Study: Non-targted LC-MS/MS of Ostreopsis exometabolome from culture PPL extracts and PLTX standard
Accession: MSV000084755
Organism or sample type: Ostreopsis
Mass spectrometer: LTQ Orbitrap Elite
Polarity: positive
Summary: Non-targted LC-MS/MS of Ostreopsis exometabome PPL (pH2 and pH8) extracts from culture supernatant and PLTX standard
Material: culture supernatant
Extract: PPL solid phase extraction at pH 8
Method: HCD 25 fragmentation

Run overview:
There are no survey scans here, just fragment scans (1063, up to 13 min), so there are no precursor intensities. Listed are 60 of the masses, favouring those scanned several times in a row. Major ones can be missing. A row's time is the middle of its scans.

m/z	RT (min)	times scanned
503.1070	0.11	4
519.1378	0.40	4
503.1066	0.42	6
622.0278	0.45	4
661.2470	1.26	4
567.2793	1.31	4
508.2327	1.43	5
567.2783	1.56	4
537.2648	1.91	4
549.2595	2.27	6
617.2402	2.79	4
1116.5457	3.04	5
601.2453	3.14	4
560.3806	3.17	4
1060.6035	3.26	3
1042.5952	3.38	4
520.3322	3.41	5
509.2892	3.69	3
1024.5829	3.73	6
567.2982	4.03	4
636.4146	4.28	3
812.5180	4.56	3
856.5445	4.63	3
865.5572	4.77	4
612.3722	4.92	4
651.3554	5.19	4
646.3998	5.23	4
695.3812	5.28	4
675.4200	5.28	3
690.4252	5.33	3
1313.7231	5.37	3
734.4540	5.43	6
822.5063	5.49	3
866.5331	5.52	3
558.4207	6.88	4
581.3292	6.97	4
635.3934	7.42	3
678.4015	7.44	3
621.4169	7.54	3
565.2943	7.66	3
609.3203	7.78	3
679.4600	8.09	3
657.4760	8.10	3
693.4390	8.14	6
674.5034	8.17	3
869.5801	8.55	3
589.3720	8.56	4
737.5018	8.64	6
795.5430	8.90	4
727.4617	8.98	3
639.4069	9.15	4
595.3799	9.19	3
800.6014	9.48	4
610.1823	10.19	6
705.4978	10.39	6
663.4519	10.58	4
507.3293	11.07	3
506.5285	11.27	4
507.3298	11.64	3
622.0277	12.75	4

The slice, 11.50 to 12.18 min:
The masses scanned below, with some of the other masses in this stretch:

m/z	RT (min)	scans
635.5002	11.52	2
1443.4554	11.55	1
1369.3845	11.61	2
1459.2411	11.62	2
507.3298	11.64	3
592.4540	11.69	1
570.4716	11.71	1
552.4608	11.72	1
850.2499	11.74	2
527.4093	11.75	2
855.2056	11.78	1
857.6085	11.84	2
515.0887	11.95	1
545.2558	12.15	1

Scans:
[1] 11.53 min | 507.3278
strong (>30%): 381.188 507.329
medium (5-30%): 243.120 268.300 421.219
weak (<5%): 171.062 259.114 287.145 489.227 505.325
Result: Ion C27H48NaO7+, likely [M+Na]+ of C27H48O7; structure open.
Ranked candidates for C27H48O7 [M+Na]+:
  0.19 CCCCCCC(C)(C)c1ccc(OCCOCCOCCOCCOCCOCCO)cc1
  0.04 CCC(C)(CC(C)(C)C)c1ccc(OCCOCCOCCOCCOCCOCCO)cc1 (in silico)
  0.03 CCCCCC(C)(CC)c1ccc(OCCOCCOCCOCCOCCOCCO)cc1
  0.03 CCC(C)(C)CC(C)(C)c1ccc(OCCOCCOCCOCCOCCOCCO)cc1 (in silico)
  0.71 other
Fragment ions:
  171.062: C6H12NaO4+
  243.120: C10H20NaO5+
  259.114: C10H20NaO6+
  287.145: C12H24NaO6+
  381.188: C18H30NaO7+
  421.219: C21H34NaO7+ (loss of C6H14)

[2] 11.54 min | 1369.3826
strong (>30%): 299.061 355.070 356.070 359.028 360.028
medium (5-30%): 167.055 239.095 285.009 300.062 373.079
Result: Likely siloxane background ion.

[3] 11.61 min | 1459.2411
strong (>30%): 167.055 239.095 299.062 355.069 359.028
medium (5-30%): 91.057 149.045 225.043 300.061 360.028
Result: Likely siloxane background ion.

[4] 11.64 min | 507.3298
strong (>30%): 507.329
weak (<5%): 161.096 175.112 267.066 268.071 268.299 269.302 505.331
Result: Best ion formula, uncertain: C27H48NaO7+. A better scan would help confirm this.

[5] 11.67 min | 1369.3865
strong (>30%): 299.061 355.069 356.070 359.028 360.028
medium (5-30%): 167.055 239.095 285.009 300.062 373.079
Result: Likely siloxane background ion.

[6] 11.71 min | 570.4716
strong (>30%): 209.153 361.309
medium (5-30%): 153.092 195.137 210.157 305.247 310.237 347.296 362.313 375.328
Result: Best ion formula, uncertain: C33H64NO6+. Another ion of the same compound would help confirm this.
Fragment ions:
  153.092: C9H13O2+
  195.137: C12H19O2+
  209.153: C13H21O2+
  305.247: C20H33O2+
  310.237: C18H32NO3+

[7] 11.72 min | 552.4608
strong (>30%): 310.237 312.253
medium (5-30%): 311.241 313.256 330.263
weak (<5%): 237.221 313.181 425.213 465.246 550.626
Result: Ion C33H62NO5+, likely [M+H]+ of C33H61NO5; structure open. Class: Carboxylic acids and derivatives.
Ranked candidates for C33H61NO5 [M+H]+:
  0.18 CC(C)CCCCCCCC=CCCC(=O)OC(CCCCCCCCCCC(C)C)CC(=O)NCC(=O)O
  0.14 2-[8-[(Z)-pentadec-9-enoyl]oxyhexadecanoylamino]acetic acid, CCCCCC=CCCCCCCCC(=O)OC(CCCCCCCC)CCCCCCC(=O)NCC(=O)O
  0.68 other
Fragment ions:
  310.237: C18H32NO3+
  312.253: C18H34NO3+
  330.263: C18H36NO4+

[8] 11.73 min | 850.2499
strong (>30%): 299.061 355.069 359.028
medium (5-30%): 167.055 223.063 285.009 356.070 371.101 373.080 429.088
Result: Likely siloxane background ion.

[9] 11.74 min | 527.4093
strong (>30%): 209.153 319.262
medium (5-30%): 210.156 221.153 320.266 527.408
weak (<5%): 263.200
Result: Best ion formula, uncertain: C34H55O4+.
Fragment ions:
  209.153: C13H21O2+
  221.153: C14H21O2+
  319.262: C21H35O2+
  527.408: C34H55O4+ precursor

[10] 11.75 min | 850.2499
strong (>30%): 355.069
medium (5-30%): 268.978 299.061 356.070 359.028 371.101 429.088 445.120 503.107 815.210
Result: Likely siloxane background ion.

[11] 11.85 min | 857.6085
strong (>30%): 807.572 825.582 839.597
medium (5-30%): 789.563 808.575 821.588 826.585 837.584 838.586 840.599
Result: Neutral losses: H2O to 839.597, CH4O to 825.582, 2 H2O to 821.588. No confident formula. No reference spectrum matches.

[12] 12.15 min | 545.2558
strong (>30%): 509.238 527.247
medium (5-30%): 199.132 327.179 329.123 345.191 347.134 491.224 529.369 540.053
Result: Best ion formula, uncertain: C26H41O12+. A better scan would help confirm this.
Fragment ions:
  199.132: C11H19O3+
  327.179: C17H27O6+
  329.123: C15H21O8+
  345.191: C17H29O7+
  347.134: C15H23O9+
  491.224: C26H35O9+ (loss of 3 H2O)
  509.238: C26H37O10+ (loss of 2 H2O)
  527.247: C26H39O11+ (loss of H2O)

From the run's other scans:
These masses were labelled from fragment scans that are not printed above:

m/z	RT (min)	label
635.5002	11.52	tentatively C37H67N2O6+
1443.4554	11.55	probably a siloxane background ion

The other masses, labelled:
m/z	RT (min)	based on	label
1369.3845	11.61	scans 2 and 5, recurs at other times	probably a siloxane background ion (perhaps background, or a peak's tail)
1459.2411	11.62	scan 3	probably a siloxane background ion
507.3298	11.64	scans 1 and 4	probably C27H48O7 [M+Na]+
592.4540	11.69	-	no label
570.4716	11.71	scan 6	tentatively C33H64NO6+
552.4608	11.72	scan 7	probably C33H61NO5 [M+H]+
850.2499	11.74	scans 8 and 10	probably a siloxane background ion
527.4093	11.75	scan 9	tentatively C34H55O4+
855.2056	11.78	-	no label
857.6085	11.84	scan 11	no label
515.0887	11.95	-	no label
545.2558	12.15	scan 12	tentatively C26H41O12+